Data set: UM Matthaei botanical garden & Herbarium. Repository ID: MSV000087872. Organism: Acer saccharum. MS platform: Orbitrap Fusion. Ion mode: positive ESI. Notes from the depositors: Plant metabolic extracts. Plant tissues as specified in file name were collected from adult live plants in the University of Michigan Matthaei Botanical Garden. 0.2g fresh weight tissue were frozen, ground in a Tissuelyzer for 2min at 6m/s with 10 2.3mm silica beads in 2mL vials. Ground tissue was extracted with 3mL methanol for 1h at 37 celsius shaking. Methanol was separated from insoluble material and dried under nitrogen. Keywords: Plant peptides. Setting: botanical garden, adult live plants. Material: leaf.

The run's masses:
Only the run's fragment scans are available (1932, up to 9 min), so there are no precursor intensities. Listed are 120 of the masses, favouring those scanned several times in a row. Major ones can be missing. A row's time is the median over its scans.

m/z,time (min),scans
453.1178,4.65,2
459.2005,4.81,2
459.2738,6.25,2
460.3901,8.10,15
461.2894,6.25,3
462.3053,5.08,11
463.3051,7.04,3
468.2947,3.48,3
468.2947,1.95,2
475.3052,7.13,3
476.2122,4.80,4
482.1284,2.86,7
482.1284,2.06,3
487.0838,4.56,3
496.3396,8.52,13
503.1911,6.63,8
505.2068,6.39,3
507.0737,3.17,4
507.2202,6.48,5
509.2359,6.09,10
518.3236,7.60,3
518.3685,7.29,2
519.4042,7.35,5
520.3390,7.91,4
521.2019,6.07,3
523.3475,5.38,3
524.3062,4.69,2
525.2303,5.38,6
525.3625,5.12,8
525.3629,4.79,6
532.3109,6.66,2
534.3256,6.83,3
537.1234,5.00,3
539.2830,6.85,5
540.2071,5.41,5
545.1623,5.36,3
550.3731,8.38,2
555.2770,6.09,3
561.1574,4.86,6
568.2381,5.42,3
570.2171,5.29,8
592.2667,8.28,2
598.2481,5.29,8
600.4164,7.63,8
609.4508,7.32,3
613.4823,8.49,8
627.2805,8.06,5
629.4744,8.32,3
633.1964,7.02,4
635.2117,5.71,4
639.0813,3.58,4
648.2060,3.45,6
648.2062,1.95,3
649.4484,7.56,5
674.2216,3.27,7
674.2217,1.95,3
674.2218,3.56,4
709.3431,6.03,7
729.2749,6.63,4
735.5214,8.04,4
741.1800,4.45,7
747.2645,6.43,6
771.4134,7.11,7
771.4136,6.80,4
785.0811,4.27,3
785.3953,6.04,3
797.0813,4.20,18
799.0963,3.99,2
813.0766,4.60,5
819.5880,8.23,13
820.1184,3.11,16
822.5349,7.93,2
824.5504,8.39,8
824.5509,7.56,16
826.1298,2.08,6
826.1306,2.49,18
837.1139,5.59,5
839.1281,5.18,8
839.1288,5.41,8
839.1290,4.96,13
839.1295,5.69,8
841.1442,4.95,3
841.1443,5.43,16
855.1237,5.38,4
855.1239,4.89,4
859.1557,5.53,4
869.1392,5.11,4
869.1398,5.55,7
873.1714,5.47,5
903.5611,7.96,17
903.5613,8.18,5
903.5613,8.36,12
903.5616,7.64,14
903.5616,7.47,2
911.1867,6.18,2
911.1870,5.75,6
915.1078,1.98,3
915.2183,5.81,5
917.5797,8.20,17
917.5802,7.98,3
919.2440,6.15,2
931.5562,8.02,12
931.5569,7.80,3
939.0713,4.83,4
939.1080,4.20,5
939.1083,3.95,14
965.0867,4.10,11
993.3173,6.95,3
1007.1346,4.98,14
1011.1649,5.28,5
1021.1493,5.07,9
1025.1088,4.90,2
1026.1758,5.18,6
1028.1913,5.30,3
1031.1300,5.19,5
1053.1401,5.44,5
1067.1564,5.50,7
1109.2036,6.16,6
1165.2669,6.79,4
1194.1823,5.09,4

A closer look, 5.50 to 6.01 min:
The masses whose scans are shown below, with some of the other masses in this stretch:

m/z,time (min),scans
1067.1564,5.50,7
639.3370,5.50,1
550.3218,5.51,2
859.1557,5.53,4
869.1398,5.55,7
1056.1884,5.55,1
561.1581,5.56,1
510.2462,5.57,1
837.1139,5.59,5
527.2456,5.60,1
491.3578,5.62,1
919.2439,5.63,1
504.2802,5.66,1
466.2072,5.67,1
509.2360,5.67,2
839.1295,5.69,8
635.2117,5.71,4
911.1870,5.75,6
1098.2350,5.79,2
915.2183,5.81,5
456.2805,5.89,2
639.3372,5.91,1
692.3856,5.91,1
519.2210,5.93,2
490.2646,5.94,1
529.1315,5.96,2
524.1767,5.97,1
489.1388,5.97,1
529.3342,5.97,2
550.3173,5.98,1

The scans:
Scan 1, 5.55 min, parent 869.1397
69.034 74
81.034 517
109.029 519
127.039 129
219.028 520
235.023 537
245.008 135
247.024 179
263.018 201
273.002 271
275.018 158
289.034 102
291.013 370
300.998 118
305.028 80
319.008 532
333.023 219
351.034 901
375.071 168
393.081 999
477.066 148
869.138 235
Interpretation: Best ion formula, uncertain: C39H33O23+. Likely class: Tannins.
Assigned peaks:
69.034 C4H5O+
81.034 C5H5O+
109.029 C6H5O2+
219.028 C11H7O5+
235.023 C11H7O6+
247.024 C12H7O6+
263.018 C12H7O7+
275.018 C13H7O7+
289.034 C14H9O7+
291.013 C13H7O8+
305.028 C14H9O8+
333.023 C15H9O9+
351.034 C15H11O10+
375.071 C18H15O9+
393.081 C18H17O10+
477.066 C21H17O13+
869.138 precursor

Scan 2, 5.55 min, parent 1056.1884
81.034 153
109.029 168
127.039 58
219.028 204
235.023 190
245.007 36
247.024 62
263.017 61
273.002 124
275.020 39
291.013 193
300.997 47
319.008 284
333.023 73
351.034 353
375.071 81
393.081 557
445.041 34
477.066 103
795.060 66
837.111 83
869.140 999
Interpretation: Best ion formula, uncertain: C46H42NO28+.
Assigned peaks:
81.034 C5H5O+
109.029 C6H5O2+
219.028 C11H7O5+
235.023 C11H7O6+
247.024 C12H7O6+
291.013 C13H7O8+
333.023 C15H9O9+
351.034 C15H11O10+
375.071 C18H15O9+
393.081 C18H17O10+
477.066 C21H17O13+
837.111 C38H29O22+
869.140 C39H33O23+

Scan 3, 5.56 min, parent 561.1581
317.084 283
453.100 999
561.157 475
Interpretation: Best ion formula, uncertain: C25H30NaO13+.
Assigned peaks:
317.084 C11H18NaO9+
453.100 C18H22NaO12+
561.157 precursor
Structure candidates for C25H30O13 [M+Na]+, most likely first:
O=C(OCc1ccccc1)c1ccc(OC2OC(COC3OCC(O)C(O)C3O)C(O)C(O)C2O)cc1O, p=0.12
O=C(OCc1ccccc1)c1c(O)cccc1OC1OC(CO)C(O)C(O)C1OC1OCC(O)(CO)C1O, p=0.03
none of these, p=0.85

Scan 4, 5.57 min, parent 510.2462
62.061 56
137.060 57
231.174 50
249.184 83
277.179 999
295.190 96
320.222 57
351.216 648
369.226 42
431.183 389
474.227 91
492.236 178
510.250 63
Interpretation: Neutral losses: H2O to 492.236. Formula candidates: C22H41NO10P+, score 0.52; C27H37NNaO7+, score 0.46. Top candidate: [M+H]+ of C22H40NO10P. Under C22H41NO10P+: fragment formulas: 492.236 C22H39NO9P+, 474.227 C22H37NO8P+, 431.183 C20H32O8P+, 369.226 C20H33O6+, 351.216 C20H31O5+, 320.222 C19H30NO3+, 295.190 C17H27O4+, 277.179 C17H25O3+, 249.184 C16H25O2+, 231.174 C16H23O+, 137.060 C8H9O2+, 62.061 C2H8NO+.

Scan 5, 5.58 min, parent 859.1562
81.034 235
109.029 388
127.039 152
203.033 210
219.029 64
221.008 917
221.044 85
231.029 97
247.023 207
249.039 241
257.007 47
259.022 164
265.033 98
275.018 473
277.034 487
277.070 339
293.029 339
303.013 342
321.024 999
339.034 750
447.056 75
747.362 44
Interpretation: Best ion formula, uncertain: C38H35O23+.
Assigned peaks:
81.034 C5H5O+
109.029 C6H5O2+
203.033 C11H7O4+
219.029 C11H7O5+
221.044 C11H9O5+
231.029 C12H7O5+
247.023 C12H7O6+
249.039 C12H9O6+
265.033 C12H9O7+
275.018 C13H7O7+
277.034 C13H9O7+
277.070 C14H13O6+
293.029 C13H9O8+
321.024 C14H9O9+
339.034 C14H11O10+
447.056 C20H15O12+

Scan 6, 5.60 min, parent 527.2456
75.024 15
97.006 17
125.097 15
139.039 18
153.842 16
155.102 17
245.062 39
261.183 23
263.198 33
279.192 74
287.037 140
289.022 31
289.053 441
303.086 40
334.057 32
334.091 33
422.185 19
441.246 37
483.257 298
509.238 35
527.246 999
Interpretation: Likely formula C24H40O11 ([M+Na]+, ion C24H40NaO11+).
Assigned peaks:
139.039 C7H7O3+
261.183 C15H26NaO2+
263.198 C15H28NaO2+
279.192 C15H28NaO3+
287.037 C9H12NaO9+
289.053 C9H14NaO9+
441.246 C21H38NaO8+ loss of C3H2O3
483.257 C23H40NaO9+ loss of CO2
509.238 C24H38NaO10+ loss of H2O
527.246 precursor

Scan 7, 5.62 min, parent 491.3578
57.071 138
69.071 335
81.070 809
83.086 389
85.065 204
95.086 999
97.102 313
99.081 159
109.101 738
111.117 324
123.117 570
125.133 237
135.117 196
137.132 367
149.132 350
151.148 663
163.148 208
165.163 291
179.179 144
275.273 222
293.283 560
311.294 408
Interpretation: Neutral losses: C6H12O6 to 311.294. Formula candidates: C26H51O8+, score 0.79. Top candidate: [M+H]+ of C26H50O8. Under C26H51O8+: assigned product ions: 311.294 C20H39O2+, 293.283 C20H37O+, 179.179 C13H23+, 165.163 C12H21+, 163.148 C12H19+, 151.148 C11H19+, 149.132 C11H17+, 137.132 C10H17+, 135.117 C10H15+, 125.133 C9H17+, 123.117 C9H15+, 111.117 C8H15+, 109.101 C8H13+, 99.081 C6H11O+, 97.102 C7H13+, 95.086 C7H11+, 85.065 C5H9O+, 83.086 C6H11+, 81.070 C6H9+, 69.071 C5H9+, 57.071 C4H9+.

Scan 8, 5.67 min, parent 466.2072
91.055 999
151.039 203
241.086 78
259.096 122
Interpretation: Best ion formula, uncertain: C23H32NO9+.
Assigned peaks:
91.055 C7H7+
151.039 C8H7O3+
241.086 C15H13O3+
259.096 C15H15O4+

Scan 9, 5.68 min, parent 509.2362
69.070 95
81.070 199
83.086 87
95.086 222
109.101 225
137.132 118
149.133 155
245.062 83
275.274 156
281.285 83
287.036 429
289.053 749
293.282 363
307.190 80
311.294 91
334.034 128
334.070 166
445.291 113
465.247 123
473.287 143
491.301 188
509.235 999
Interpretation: Best ion formula, uncertain: C24H38NaO10+.
Assigned peaks:
69.070 C5H9+
81.070 C6H9+
83.086 C6H11+
95.086 C7H11+
109.101 C8H13+
137.132 C10H17+
149.133 C11H17+
275.274 C20H35+
287.036 C9H12NaO9+
289.053 C9H14NaO9+
465.247 C23H38NaO8+ loss of CO2
509.235 precursor

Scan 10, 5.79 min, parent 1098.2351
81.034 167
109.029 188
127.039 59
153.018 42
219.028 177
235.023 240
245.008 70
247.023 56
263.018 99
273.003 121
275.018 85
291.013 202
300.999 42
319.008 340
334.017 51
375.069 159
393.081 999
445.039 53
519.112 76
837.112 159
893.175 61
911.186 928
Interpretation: Best ion formula, uncertain: C49H48NO28+.
Assigned peaks:
81.034 C5H5O+
109.029 C6H5O2+
153.018 C7H5O4+
219.028 C11H7O5+
235.023 C11H7O6+
247.023 C12H7O6+
263.018 C12H7O7+
275.018 C13H7O7+
291.013 C13H7O8+
375.069 C18H15O9+
393.081 C18H17O10+
445.039 C20H13O12+
519.112 C24H23O13+
837.112 C38H29O22+
893.175 C42H37O22+
911.186 C42H39O23+

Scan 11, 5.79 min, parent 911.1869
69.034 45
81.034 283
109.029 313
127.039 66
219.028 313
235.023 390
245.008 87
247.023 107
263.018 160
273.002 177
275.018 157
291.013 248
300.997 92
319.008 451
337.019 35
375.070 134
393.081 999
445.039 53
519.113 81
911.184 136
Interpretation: By mass alone: 109.029 C6H5O2+, 81.034 C5H5O+.

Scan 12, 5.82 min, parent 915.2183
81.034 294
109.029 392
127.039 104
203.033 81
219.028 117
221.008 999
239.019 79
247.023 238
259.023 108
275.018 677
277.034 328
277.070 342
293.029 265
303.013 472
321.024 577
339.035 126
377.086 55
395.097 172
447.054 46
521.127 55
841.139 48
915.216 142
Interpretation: By mass alone: 109.029 C6H5O2+, 81.034 C5H5O+.

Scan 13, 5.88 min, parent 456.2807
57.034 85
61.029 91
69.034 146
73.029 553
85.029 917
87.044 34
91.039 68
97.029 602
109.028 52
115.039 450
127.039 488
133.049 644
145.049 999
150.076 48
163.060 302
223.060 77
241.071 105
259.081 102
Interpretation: [M+NH4]+ of C20H38O10; a weak lead is CCCCCCCCOC1OC(COC2OC(C)C(O)C(O)C2O)C(O)C(O)C1O or something close to it. Likely class: Fatty Acyls.
Assigned peaks:
57.034 C3H5O+
61.029 C2H5O2+
69.034 C4H5O+
73.029 C3H5O2+
85.029 C4H5O2+
91.039 C3H7O3+
97.029 C5H5O2+
109.028 C6H5O2+
115.039 C5H7O3+
133.049 C5H9O4+
145.049 C6H9O4+
150.076 C5H12NO4+
163.060 C6H11O5+
223.060 C11H11O5+
241.071 C11H13O6+

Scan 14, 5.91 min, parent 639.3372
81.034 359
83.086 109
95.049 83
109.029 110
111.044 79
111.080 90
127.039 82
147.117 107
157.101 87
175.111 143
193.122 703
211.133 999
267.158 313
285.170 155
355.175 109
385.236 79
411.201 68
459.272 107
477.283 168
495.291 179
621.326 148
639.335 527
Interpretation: Best ion formula, uncertain: C31H52NaO12+. A better scan would help confirm this.
Assigned peaks:
81.034 C5H5O+
83.086 C6H11+
95.049 C6H7O+
109.029 C6H5O2+
111.044 C6H7O2+
111.080 C7H11O+
147.117 C11H15+
157.101 C12H13+
175.111 C12H15O+
193.122 C12H17O2+
211.133 C12H19O3+
267.158 C15H23O4+
285.170 C15H25O5+
355.175 C18H27O7+
385.236 C22H34NaO4+
459.272 C25H40NaO6+
477.283 C25H42NaO7+
495.291 C25H44NaO8+
621.326 C31H50NaO11+ loss of H2O
639.335 precursor

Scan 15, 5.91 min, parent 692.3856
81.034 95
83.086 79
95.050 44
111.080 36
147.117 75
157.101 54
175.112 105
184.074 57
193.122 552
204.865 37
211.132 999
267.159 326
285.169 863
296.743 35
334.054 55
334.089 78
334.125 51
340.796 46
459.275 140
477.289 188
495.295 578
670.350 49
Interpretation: Probably MGDG 24:4;O4, C33H54O14, as [M+NH4]+.
Assigned peaks:
81.034 C5H5O+
83.086 C6H11+
95.050 C6H7O+
147.117 C11H15+
157.101 C12H13+
175.112 C12H15O+
193.122 C12H17O2+
211.132 C12H19O3+
267.159 C15H23O4+
285.169 C15H25O5+
334.054 C15H12NO8+
495.295 C27H43O8+

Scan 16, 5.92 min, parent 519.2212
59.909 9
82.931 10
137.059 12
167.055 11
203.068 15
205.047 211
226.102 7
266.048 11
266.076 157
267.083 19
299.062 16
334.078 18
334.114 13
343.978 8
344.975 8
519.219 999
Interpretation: Best ion formula, uncertain: C25H36NaO10+. A better scan would help confirm this.
Assigned peaks:
137.059 C8H9O2+
167.055 C5H11O6+
203.068 C10H12NaO3+
205.047 C9H10NaO4+
266.076 C11H15NaO6+•
267.083 C11H16NaO6+
519.219 precursor

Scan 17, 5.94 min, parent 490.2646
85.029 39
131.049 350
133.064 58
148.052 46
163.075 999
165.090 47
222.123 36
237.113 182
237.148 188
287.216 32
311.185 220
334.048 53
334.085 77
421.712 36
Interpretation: Best ion formula, uncertain: C23H40NO10+.
Assigned peaks:
131.049 C9H7O+
133.064 C9H9O+
163.075 C10H11O2+
165.090 C10H13O2+
237.113 C13H17O4+
237.148 C14H21O3+
311.185 C17H27O5+

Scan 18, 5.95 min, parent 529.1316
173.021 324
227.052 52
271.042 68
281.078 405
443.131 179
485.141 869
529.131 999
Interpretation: Likely formula C24H26O12 ([M+Na]+, ion C24H26NaO12+).
Assigned peaks:
173.021 C8H6NaO3+
227.052 C8H12NaO6+
271.042 C9H12NaO8+
281.078 C15H14NaO4+
443.131 C21H24NaO9+ loss of C3H2O3
485.141 C23H26NaO10+ loss of CO2
529.131 precursor

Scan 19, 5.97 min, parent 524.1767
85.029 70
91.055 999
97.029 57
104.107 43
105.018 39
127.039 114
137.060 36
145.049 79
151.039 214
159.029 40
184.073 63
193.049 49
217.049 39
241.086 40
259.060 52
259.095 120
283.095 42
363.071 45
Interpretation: Comes out with scan 18, and the two masses fit one molecule, C24H26O12, as [M+Na]+ there and [M+NH4]+ here. So this ion is probably C24H30NO12+.
Assigned peaks:
85.029 C4H5O2+
91.055 C7H7+
97.029 C5H5O2+
145.049 C6H9O4+
151.039 C8H7O3+
159.029 C6H7O5+
193.049 C10H9O4+
241.086 C15H13O3+
259.060 C14H11O5+
259.095 C15H15O4+
283.095 C17H15O4+
363.071 C17H15O9+

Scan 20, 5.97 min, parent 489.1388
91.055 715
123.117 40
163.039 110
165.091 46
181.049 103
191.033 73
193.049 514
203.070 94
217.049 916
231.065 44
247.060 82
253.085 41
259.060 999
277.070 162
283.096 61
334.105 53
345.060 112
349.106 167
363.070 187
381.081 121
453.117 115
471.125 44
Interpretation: Best ion formula, uncertain: C24H25O11+.
Assigned peaks:
91.055 C7H7+
123.117 C9H15+
163.039 C9H7O3+
165.091 C10H13O2+
181.049 C9H9O4+
191.033 C10H7O4+
193.049 C10H9O4+
203.070 C12H11O3+
217.049 C12H9O4+
231.065 C13H11O4+
247.060 C13H11O5+
253.085 C16H13O3+
259.060 C14H11O5+
277.070 C14H13O6+
283.096 C17H15O4+
345.060 C17H13O8+
349.106 C21H17O5+
363.070 C17H15O9+
381.081 C17H17O10+
453.117 C24H21O9+ loss of 2 H2O

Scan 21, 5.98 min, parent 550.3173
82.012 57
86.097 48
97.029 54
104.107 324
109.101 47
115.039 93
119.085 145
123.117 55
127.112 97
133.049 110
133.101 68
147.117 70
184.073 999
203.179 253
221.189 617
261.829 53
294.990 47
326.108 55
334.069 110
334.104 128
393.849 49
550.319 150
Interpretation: Tentatively the lipid LPC 18:3;O2 (C26H48NO9P, [M+H]+). A better scan would help confirm this.
Assigned peaks:
86.097 C5H12N+
97.029 C5H5O2+
104.107 C5H14NO+
109.101 C8H13+
115.039 C5H7O3+
119.085 C9H11+
123.117 C9H15+
127.112 C8H15O+
133.049 C5H9O4+
133.101 C10H13+
147.117 C11H15+
184.073 C5H15NO4P+
203.179 C15H23+
221.189 C15H25O+
334.104 C13H21NO7P+
550.319 precursor

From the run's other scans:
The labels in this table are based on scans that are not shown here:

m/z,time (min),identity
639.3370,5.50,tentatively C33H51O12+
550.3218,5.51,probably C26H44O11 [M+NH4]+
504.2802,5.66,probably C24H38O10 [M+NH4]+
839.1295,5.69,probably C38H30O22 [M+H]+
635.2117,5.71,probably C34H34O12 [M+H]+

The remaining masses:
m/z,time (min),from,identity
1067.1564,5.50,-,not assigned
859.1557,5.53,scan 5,tentatively C38H35O23+
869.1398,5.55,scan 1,tentatively C39H33O23+
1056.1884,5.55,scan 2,tentatively C46H42NO28+
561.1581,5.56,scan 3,tentatively C25H30NaO13+
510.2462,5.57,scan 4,not assigned
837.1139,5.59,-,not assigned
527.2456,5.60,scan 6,probably C24H40O11 [M+Na]+
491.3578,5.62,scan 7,not assigned
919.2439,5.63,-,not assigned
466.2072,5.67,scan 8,tentatively C23H32NO9+
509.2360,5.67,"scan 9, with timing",probably [M+Na]+ of the molecule that gives 504.2802 (C24H38O10)
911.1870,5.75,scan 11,not assigned
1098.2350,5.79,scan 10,tentatively C49H48NO28+
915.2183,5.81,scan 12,not assigned
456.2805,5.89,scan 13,"tentatively CCCCCCCCOC1OC(COC2OC(C)C(O)C(O)C2O)C(O)C(O)C1O or an isomer, C20H38O10 [M+NH4]+"
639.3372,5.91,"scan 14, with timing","tentatively C31H52NaO12+, though it may just be [M+H-2H2O]+ of the molecule that gives 692.3856 (likely MGDG 24:4;O4)"
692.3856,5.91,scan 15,"likely MGDG 24:4;O4, C33H54O14 [M+NH4]+"
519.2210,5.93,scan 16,tentatively C25H36NaO10+
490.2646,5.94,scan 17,tentatively C23H40NO10+
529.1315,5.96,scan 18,probably C24H26O12 [M+Na]+
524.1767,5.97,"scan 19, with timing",probably [M+NH4]+ of the molecule that gives 529.1315 (C24H26O12)
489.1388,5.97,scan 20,tentatively C24H25O11+
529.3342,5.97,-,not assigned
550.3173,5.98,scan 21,"tentatively LPC 18:3;O2, C26H48NO9P [M+H]+"

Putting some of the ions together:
- At 5.66 min, 2 masses probably come from one molecule, C24H38O10: 504.2802 [M+NH4]+ and 509.2360 [M+Na]+.
- At 5.96 min, 2 masses probably come from one molecule, C24H26O12: 529.1315 [M+Na]+ and 524.1767 [M+NH4]+.